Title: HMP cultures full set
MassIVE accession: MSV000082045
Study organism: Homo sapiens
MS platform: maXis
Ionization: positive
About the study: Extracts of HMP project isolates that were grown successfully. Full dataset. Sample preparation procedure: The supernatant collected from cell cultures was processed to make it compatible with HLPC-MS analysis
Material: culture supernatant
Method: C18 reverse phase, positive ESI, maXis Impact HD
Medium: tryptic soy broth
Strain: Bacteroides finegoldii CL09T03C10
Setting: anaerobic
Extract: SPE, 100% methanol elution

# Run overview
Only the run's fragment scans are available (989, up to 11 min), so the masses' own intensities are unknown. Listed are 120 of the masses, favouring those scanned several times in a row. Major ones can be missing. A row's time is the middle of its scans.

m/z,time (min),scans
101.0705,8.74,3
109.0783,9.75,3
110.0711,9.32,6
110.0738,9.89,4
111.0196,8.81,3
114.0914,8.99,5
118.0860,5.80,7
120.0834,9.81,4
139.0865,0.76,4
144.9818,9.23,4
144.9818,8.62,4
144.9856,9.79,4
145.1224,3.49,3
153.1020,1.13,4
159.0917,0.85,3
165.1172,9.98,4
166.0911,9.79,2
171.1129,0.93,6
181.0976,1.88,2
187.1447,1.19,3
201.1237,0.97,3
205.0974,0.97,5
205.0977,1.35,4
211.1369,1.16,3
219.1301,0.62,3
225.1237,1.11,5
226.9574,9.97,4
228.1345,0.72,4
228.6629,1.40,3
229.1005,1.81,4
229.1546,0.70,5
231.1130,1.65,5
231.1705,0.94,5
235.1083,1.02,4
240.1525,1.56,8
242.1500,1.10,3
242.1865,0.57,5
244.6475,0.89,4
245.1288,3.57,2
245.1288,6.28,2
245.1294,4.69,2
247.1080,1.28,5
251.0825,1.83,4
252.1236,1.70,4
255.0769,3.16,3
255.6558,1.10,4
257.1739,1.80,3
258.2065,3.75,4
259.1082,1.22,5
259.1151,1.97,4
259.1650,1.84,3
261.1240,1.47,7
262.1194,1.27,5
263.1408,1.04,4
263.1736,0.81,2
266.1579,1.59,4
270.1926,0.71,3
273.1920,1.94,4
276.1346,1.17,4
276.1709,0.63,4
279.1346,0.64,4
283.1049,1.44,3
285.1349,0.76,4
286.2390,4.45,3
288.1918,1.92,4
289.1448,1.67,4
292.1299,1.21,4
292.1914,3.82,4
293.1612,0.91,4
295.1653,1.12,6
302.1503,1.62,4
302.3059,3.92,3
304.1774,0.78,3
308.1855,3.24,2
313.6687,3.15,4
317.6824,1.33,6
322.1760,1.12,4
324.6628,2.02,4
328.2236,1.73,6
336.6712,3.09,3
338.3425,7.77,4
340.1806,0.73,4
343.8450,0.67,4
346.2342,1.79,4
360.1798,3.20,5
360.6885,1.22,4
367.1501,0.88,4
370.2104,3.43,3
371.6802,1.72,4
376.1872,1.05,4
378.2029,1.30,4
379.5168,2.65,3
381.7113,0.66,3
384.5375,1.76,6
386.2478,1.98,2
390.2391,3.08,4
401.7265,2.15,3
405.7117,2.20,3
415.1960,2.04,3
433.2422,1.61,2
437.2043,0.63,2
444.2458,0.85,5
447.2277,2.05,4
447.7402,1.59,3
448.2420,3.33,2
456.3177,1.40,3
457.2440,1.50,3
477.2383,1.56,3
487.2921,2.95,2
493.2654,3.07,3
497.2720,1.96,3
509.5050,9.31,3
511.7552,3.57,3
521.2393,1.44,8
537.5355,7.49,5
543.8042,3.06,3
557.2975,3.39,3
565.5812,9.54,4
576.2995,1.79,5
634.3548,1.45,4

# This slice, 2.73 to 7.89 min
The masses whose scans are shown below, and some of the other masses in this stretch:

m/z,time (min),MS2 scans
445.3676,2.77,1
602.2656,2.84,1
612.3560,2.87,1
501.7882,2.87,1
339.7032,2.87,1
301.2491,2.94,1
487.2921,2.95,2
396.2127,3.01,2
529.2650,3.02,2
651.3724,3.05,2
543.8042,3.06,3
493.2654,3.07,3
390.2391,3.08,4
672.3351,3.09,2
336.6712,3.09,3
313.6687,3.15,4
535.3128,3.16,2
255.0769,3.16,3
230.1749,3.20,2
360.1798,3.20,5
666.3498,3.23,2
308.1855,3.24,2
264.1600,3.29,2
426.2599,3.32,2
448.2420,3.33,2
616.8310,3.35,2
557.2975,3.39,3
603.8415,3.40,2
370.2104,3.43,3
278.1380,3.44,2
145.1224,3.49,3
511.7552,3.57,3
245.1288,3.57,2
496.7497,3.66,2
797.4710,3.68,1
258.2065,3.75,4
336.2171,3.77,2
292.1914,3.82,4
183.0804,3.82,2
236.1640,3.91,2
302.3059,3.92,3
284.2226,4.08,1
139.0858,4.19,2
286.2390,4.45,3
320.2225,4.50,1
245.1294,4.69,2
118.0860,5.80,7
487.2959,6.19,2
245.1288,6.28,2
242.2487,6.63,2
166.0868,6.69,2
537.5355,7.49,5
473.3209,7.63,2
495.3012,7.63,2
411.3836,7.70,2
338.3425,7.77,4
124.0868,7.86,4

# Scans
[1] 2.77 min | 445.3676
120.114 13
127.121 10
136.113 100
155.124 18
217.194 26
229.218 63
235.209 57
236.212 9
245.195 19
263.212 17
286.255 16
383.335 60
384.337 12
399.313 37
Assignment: By mass alone: 120.114 C4H14N3O+.

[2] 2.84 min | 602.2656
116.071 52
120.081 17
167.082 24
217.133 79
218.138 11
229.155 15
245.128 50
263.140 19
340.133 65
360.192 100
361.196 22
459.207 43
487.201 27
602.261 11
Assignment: Likely formula C29H39N5O7S ([M+H]+, ion C29H40N5O7S+). (p = 0.99). Likely class: Polypeptides.
Chance of each structure for C29H39N5O7S [M+H]+: 0.21 CSCCC(NC(=O)C1CCC(=O)N1)C(=O)N1CCCC1C(=O)NC(Cc1ccccc1)C(=O)N1CCCC1C(=O)O (in silico); 0.79 other
Peaks: 116.071 C5H10NO2+; 167.082 C8H11N2O2+; 217.133 C13H17N2O+; 229.155 C11H21N2O3+; 245.128 C14H17N2O2+; 340.133 C15H22N3O4S+; 487.201 C24H31N4O5S+; 602.261 C29H40N5O7S+ precursor

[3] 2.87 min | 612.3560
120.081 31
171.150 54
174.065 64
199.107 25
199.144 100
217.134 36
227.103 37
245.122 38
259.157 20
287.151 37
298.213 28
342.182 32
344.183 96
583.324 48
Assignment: By mass alone: 171.150 C9H19N2O+.

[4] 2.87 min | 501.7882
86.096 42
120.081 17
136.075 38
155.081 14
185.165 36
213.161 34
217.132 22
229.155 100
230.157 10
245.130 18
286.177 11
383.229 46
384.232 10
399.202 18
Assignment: By mass alone: 86.096 C5H12N+. Often a marker: 86.096 (leucine or isoleucine immonium); isomers are possible.

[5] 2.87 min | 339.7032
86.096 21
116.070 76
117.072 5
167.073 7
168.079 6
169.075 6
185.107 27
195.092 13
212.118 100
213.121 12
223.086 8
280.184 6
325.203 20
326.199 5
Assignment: By mass alone: 116.070 C5H10NO2+, 86.096 C5H12N+. Often a marker: 86.096 (leucine or isoleucine immonium); isomers are possible.

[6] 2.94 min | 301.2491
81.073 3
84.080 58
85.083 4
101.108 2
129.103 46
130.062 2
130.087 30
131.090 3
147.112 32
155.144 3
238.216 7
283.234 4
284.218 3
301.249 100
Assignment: Tentatively Lys-C10:0, CCCCCCCCCC(=O)NC(CCCCN)C(=O)O (C16H32N2O3, [M+H]+). (p = 0.64). Likely class: Carboxylic acids and derivatives.
Chance of each structure for C16H32N2O3 [M+H]+: 0.64 Lys-C10:0, CCCCCCCCCC(=O)NC(CCCCN)C(=O)O; 0.36 other
Peaks: 84.080 C5H10N+; 129.103 C6H13N2O+; 130.087 C6H12NO2+; 147.112 C6H15N2O2+; 238.216 C15H28NO+; 301.249 C16H33N2O3+ precursor

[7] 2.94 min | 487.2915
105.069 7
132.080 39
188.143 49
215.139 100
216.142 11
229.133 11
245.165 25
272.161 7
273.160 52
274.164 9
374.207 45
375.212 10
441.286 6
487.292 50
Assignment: Likely formula C26H38N4O5 ([M+H]+, ion C26H39N4O5+). (p = 0.77).
Peaks: 132.080 C9H10N+; 188.143 C13H18N+; 215.139 C10H19N2O3+; 229.133 C14H17N2O+; 245.165 C15H21N2O+; 272.161 C12H22N3O4+; 273.160 C16H21N2O2+; 374.207 C20H28N3O4+; 441.286 C25H37N4O3+; 487.292 C26H39N4O5+ precursor

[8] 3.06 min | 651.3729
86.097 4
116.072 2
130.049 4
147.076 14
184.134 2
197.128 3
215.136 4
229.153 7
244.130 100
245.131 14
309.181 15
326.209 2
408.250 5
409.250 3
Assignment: Likely formula C31H50N6O9 ([M+H]+, ion C31H51N6O9+). (p = 0.90).
Peaks: 130.049 C5H8NO3+; 147.076 C5H11N2O3+; 244.130 C10H18N3O4+

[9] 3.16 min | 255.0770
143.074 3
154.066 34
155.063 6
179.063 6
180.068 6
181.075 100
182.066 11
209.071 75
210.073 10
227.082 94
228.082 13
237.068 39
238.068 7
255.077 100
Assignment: Likely formula C14H10N2O3 ([M+H]+, ion C14H11N2O3+). (p = 0.97).
Chance of each structure for C14H10N2O3 [M+H]+: 0.15 9H-Pyrido(3,4-b)indole-3-carboxylic acid, 1-acetyl-, CC(=O)c1nc(C(=O)O)cc2c1[nH]c1ccccc12; 0.10 O=C(O)c1cc2c([nH]c3ccccc32)c(C=CO)n1 (in silico); 0.75 other
Peaks: 154.066 C11H8N+; 181.075 C12H9N2+; 209.071 C13H9N2O+; 227.082 C13H11N2O2+; 255.077 C14H11N2O3+ precursor

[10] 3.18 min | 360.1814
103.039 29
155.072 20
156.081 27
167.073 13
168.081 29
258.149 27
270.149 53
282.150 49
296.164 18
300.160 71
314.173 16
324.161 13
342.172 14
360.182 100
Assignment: Likely formula C20H25NO5 ([M+H]+, ion C20H26NO5+). (p = 0.96).
Peaks: 103.039 C4H7O3+; 155.072 C11H9N+•; 156.081 C11H10N+; 167.073 C12H9N+•; 168.081 C12H10N+; 258.149 C16H20NO2+; 270.149 C17H20NO2+; 282.150 C18H20NO2+; 296.164 C19H22NO2+; 300.160 C18H22NO3+; 314.173 C19H24NO3+; 324.161 C20H22NO3+; 360.182 C20H26NO5+ precursor

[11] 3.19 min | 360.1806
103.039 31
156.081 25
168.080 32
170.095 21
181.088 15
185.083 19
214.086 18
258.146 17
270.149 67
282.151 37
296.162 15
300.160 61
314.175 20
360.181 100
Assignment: Likely formula C20H25NO5 ([M+H]+, ion C20H26NO5+). (p = 0.95).
Peaks: 103.039 C4H7O3+; 156.081 C11H10N+; 168.080 C12H10N+; 181.088 C13H11N+•; 185.083 C12H11NO+•; 214.086 C13H12NO2+; 270.149 C17H20NO2+; 296.162 C16H24O5+•; 300.160 C18H22NO3+; 314.175 C19H24NO3+; 360.181 C20H26NO5+ precursor

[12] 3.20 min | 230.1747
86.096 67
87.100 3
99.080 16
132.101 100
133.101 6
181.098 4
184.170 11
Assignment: Likely formula C12H23NO3 ([M+H]+, ion C12H24NO3+). (p = 1.00). Likely class: Carboxylic acids and derivatives.
Peaks: 86.096 C5H12N+; 99.080 C6H11O+; 132.101 C6H14NO2+; 133.101 C10H13+; 184.170 C11H22NO+

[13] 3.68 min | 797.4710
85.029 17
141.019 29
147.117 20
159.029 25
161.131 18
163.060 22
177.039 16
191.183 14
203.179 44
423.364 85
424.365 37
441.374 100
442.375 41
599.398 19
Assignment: The ion is C42H69O14+. (p = 0.92).
Chance of each structure for C42H68O14 [M+H]+: 0.14 Soyasaponin III, CC1(C)CC(O)C2(C)CCC3(C)C(=CCC4C5(C)CCC(OC6OC(C(=O)O)C(O)C(O)C6OC6OC(CO)C(O)C(O)C6O)C(C)(CO)C5CCC43C)C2C1; 0.04 CC1(C)CCC2(CO)C(O)CC3(C)C(=CCC4C5(C)CCC(OC6OC(C(=O)O)C(O)C(OC7OC(CO)C(O)C(O)C7O)C6O)C(C)(C)C5CCC43C)C2C1; 0.82 other
Peaks: 85.029 C4H5O2+; 147.117 C11H15+; 159.029 C6H7O5+; 161.131 C12H17+; 163.060 C6H11O5+; 177.039 C6H9O6+; 203.179 C15H23+; 441.374 C30H49O2+; 599.398 C29H59O12+

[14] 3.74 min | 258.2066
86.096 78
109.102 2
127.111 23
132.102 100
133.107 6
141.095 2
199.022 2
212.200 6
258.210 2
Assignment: Likely formula C14H27NO3 ([M+H]+, ion C14H28NO3+). (p = 0.99). Likely class: Carboxylic acids and derivatives.
Chance of each structure for C14H27NO3 [M+H]+: 0.14 Leu-C8:0, CCCCCCCC(=O)NC(CC(C)C)C(=O)O; 0.06 3-methyl-2-(octanoylamino)pentanoic acid, CCCCCCCC(=O)NC(C(=O)O)C(C)CC (in silico); 0.80 other
Peaks: 86.096 C5H12N+; 127.111 C8H15O+; 132.102 C6H14NO2+; 212.200 C13H26NO+

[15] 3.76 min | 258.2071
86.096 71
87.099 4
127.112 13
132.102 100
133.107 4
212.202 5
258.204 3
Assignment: Likely formula C14H27NO3 ([M+H]+, ion C14H28NO3+). (p = 1.00). Likely class: Carboxylic acids and derivatives.
Chance of each structure for C14H27NO3 [M+H]+: 0.14 Leu-C8:0, CCCCCCCC(=O)NC(CC(C)C)C(=O)O; 0.06 3-methyl-2-(octanoylamino)pentanoic acid, CCCCCCCC(=O)NC(C(=O)O)C(C)CC (in silico); 0.80 other
Peaks: 86.096 C5H12N+; 127.112 C8H15O+; 132.102 C6H14NO2+; 212.202 C13H26NO+; 258.204 C14H28NO3+ precursor

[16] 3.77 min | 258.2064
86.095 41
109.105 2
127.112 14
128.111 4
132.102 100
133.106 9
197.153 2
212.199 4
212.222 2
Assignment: Likely formula C14H27NO3 ([M+H]+, ion C14H28NO3+). (p = 0.99). Likely class: Carboxylic acids and derivatives.
Chance of each structure for C14H27NO3 [M+H]+: 0.14 Leu-C8:0, CCCCCCCC(=O)NC(CC(C)C)C(=O)O; 0.06 3-methyl-2-(octanoylamino)pentanoic acid, CCCCCCCC(=O)NC(C(=O)O)C(C)CC (in silico); 0.80 other
Peaks: 86.095 C5H12N+; 127.112 C8H15O+; 132.102 C6H14NO2+

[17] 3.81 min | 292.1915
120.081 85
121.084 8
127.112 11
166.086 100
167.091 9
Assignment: Phe-C8:0, C17H25NO3, [M+H]+, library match (level 2). SMILES CCCCCCCC(=O)NC(Cc1ccccc1)C(=O)O.
Peaks: 127.112 C8H15O+; 166.086 C9H12NO2+

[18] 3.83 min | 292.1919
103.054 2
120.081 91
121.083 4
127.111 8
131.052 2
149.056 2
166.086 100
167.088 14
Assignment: [M+H]+, C17H25NO3, CCCCCCCC(=O)NC(Cc1ccccc1)C(=O)O, Phe-C8:0 [level 2].
Peaks: 103.054 C8H7+; 127.111 C8H15O+; 166.086 C9H12NO2+

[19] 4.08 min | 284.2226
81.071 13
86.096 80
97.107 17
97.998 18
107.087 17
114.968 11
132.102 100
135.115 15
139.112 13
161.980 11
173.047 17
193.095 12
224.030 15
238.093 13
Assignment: Likely formula C16H29NO3 ([M+H]+, ion C16H30NO3+). (p = 0.91). Likely class: Carboxylic acids and derivatives.
Peaks: 86.096 C5H12N+; 132.102 C6H14NO2+; 139.112 C9H15O+

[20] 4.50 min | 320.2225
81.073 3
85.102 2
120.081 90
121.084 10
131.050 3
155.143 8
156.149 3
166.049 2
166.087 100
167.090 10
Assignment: [M+H]+ of Phe-C10:0 (C19H29NO3); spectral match. C(CCCCCCCC)C(=O)NC(Cc1ccccc1)C(=O)O.
Peaks: 85.102 C6H13+; 155.143 C10H19O+; 166.087 C9H12NO2+

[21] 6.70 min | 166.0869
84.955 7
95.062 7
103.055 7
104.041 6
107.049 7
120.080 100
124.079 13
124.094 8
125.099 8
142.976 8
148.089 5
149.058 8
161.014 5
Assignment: The ion is C9H12NO2+. (p = 1.00).
Peaks: 103.055 C8H7+; 107.049 C7H7O+

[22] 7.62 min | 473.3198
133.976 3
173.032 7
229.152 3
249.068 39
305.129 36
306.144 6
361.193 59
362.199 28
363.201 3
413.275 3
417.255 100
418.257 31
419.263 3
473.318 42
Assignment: Likely formula C29H45O3P ([M+H]+, ion C29H46O3P+). (p = 0.90). Likely class: Benzene and substituted derivatives.
Chance of each structure for C29H45O3P [M+H]+: 0.25 CC(C)(C)c1ccc(OP(C)(=O)Oc2ccc(C(C)(C)C)cc2C(C)(C)C)c(C(C)(C)C)c1; 0.14 bis(2,4-ditert-butylphenyl) methyl phosphite, COP(Oc1ccc(C(C)(C)C)cc1C(C)(C)C)Oc1ccc(C(C)(C)C)cc1C(C)(C)C; 0.11 Cc1cc(C(C)(C)C)c(OP(O)Oc2ccc(C(C)(C)C)cc2C(C)(C)C)c(C(C)(C)C)c1; 0.50 other
Peaks: 305.129 C17H22O3P+; 361.193 C21H30O3P+; 362.199 C21H31O3P+•; 417.255 C25H38O3P+; 473.318 C29H46O3P+ precursor

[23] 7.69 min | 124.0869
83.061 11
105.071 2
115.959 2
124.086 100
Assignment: The ion is C6H10N3+. (p = 0.96).
Peaks: 83.061 C4H7N2+; 124.086 C6H10N3+ precursor

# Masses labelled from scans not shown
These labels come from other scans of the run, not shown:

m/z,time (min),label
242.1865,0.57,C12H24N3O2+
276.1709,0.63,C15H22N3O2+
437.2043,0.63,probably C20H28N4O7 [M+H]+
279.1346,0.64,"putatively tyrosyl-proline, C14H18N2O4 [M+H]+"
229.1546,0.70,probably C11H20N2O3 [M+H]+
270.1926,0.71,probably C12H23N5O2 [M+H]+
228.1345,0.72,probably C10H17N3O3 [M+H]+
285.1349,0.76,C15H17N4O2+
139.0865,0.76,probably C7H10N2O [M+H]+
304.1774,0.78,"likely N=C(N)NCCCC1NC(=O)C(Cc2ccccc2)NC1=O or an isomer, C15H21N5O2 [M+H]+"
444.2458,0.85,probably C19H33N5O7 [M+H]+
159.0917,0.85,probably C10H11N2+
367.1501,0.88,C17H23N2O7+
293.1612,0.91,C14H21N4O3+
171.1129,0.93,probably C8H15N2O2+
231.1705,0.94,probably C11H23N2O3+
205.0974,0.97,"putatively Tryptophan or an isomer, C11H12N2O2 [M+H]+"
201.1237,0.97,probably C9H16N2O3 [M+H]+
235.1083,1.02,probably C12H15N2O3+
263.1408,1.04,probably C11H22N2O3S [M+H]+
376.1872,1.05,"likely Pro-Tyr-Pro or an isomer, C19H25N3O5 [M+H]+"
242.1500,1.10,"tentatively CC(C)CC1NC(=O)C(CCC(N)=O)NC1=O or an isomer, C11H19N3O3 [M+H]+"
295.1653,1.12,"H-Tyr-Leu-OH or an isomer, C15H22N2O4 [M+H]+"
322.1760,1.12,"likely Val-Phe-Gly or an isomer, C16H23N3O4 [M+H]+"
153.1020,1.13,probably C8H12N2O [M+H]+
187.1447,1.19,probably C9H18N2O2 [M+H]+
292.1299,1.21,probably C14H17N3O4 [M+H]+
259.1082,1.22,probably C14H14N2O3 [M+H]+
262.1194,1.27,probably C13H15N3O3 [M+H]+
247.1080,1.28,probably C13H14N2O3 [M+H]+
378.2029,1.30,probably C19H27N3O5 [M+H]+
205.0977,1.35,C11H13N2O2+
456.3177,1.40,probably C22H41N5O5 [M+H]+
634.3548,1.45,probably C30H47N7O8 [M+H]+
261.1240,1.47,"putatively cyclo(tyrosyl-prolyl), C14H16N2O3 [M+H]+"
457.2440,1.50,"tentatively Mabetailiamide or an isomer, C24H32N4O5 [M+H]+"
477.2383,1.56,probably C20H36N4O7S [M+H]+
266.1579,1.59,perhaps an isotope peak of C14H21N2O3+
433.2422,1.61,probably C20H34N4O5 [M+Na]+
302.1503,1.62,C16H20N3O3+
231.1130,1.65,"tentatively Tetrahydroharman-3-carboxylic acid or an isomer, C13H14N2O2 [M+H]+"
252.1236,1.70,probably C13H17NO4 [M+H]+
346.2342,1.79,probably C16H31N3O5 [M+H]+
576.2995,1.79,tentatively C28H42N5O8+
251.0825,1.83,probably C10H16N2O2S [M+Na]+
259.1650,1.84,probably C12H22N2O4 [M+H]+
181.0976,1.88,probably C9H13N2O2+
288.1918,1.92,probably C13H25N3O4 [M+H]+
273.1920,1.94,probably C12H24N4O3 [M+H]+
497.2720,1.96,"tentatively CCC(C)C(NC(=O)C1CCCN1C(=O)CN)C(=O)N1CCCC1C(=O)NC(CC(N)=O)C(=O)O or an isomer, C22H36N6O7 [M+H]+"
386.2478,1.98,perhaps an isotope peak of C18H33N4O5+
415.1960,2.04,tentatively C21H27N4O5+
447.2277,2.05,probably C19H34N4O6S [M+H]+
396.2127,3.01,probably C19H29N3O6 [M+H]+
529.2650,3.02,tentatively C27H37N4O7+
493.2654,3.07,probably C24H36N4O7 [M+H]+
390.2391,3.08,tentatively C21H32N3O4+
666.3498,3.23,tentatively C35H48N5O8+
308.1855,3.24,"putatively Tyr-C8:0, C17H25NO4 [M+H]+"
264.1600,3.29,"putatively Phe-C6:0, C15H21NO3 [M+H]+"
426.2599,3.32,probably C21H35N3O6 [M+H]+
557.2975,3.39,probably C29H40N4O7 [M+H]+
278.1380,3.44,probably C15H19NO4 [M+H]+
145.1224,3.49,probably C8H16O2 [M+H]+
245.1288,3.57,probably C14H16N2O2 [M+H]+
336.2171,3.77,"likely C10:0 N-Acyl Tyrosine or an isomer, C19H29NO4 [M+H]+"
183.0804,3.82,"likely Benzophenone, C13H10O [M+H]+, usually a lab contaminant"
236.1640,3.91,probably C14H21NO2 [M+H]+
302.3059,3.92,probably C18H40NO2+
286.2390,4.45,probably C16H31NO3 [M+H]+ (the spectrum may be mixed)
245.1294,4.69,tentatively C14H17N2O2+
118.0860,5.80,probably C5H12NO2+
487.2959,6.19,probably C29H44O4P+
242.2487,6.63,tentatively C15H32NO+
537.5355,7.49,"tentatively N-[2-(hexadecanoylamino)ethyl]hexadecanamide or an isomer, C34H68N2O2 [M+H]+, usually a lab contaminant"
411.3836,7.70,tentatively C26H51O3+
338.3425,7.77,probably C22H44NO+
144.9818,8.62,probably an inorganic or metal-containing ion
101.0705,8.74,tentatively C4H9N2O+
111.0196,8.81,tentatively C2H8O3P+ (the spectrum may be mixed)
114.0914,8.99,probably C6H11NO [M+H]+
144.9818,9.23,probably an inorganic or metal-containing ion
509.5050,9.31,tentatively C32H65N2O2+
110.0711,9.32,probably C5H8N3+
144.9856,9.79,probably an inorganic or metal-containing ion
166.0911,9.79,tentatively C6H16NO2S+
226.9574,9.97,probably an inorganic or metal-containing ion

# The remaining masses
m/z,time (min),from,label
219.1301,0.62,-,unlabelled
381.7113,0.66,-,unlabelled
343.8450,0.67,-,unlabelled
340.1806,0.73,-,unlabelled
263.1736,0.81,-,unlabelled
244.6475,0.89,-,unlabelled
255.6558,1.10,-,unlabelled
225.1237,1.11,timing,probably [M+H-NH3]+ of the molecule that gives 242.1500 (tentatively CC(C)CC1NC(=O)C(CCC(N)=O)NC1=O or an isomer)
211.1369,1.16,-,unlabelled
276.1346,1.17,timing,probably [M+NH4]+ of the molecule that gives 259.1082 (C14H14N2O3)
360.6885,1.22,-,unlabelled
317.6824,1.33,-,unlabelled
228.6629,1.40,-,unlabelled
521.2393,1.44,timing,probably [2M+H]+ of the molecule that gives 261.1240 (putatively cyclo(tyrosyl-prolyl))
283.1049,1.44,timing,probably [M+Na]+ of the molecule that gives 261.1240 (putatively cyclo(tyrosyl-prolyl))
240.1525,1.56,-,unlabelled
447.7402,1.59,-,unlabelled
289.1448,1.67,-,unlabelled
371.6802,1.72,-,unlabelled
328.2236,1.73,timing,probably [M+H-H2O]+ of the molecule that gives 346.2342 (C16H31N3O5)
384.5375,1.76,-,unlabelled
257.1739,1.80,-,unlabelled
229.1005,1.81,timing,probably [M+H]+ of the molecule that gives 251.0825 (C10H16N2O2S)
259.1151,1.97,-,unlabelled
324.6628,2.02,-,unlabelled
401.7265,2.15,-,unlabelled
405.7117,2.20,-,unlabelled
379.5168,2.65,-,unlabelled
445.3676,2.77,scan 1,unlabelled
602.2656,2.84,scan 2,probably C29H39N5O7S [M+H]+
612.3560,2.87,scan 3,unlabelled
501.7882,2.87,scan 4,unlabelled
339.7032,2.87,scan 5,unlabelled
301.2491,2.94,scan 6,"tentatively Lys-C10:0, C16H32N2O3 [M+H]+"
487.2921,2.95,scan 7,probably C26H38N4O5 [M+H]+
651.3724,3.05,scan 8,probably C31H50N6O9 [M+H]+
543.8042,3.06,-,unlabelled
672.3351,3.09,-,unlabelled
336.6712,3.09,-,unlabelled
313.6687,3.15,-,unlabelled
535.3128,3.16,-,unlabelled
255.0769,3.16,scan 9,probably C14H10N2O3 [M+H]+
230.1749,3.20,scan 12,probably C12H23NO3 [M+H]+
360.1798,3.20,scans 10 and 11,probably C20H25NO5 [M+H]+
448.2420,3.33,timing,probably [M+Na]+ of the molecule that gives 426.2599 (C21H35N3O6)
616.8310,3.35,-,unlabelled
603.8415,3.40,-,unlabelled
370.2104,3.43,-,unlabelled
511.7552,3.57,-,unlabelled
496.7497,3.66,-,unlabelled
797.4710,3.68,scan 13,C42H69O14+
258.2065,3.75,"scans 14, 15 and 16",probably C14H27NO3 [M+H]+
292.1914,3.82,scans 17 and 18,"putatively Phe-C8:0, C17H25NO3 [M+H]+"
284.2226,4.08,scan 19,probably C16H29NO3 [M+H]+
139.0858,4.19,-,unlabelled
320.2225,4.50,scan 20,"putatively Phe-C10:0, C19H29NO3 [M+H]+"
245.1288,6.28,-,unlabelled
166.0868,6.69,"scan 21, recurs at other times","C9H12NO2+ (perhaps background, or a peak's tail)"
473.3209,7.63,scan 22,probably C29H45O3P [M+H]+
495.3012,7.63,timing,probably [M+Na]+ of the molecule that gives 473.3209 (C29H45O3P)
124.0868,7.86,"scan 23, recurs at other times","C6H10N3+ (perhaps background, or a peak's tail)"
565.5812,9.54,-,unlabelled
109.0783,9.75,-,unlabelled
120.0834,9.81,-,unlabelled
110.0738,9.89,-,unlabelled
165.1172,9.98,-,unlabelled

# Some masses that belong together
- At 1.10 min, 2 masses probably come from one molecule, tentatively CC(C)CC1NC(=O)C(CCC(N)=O)NC1=O or an isomer (C11H19N3O3): 242.1500 [M+H]+ and 225.1237 [M+H-NH3]+.
- At 1.22 min, 2 masses probably come from one molecule, C14H14N2O3: 259.1082 [M+H]+ and 276.1346 [M+NH4]+.
- At 1.47 min, 3 masses probably come from one molecule, putatively cyclo(tyrosyl-prolyl) (C14H16N2O3): 261.1240 [M+H]+, 283.1049 [M+Na]+ and 521.2393 [2M+H]+.
- At 1.79 min, 2 masses probably come from one molecule, C16H31N3O5: 346.2342 [M+H]+ and 328.2236 [M+H-H2O]+.
- At 1.83 min, 2 masses probably come from one molecule, C10H16N2O2S: 251.0825 [M+Na]+ and 229.1005 [M+H]+.
- At 3.32 min, 2 masses probably come from one molecule, C21H35N3O6: 426.2599 [M+H]+ and 448.2420 [M+Na]+.
- At 7.63 min, 2 masses probably come from one molecule, C29H45O3P: 473.3209 [M+H]+ and 495.3012 [M+Na]+.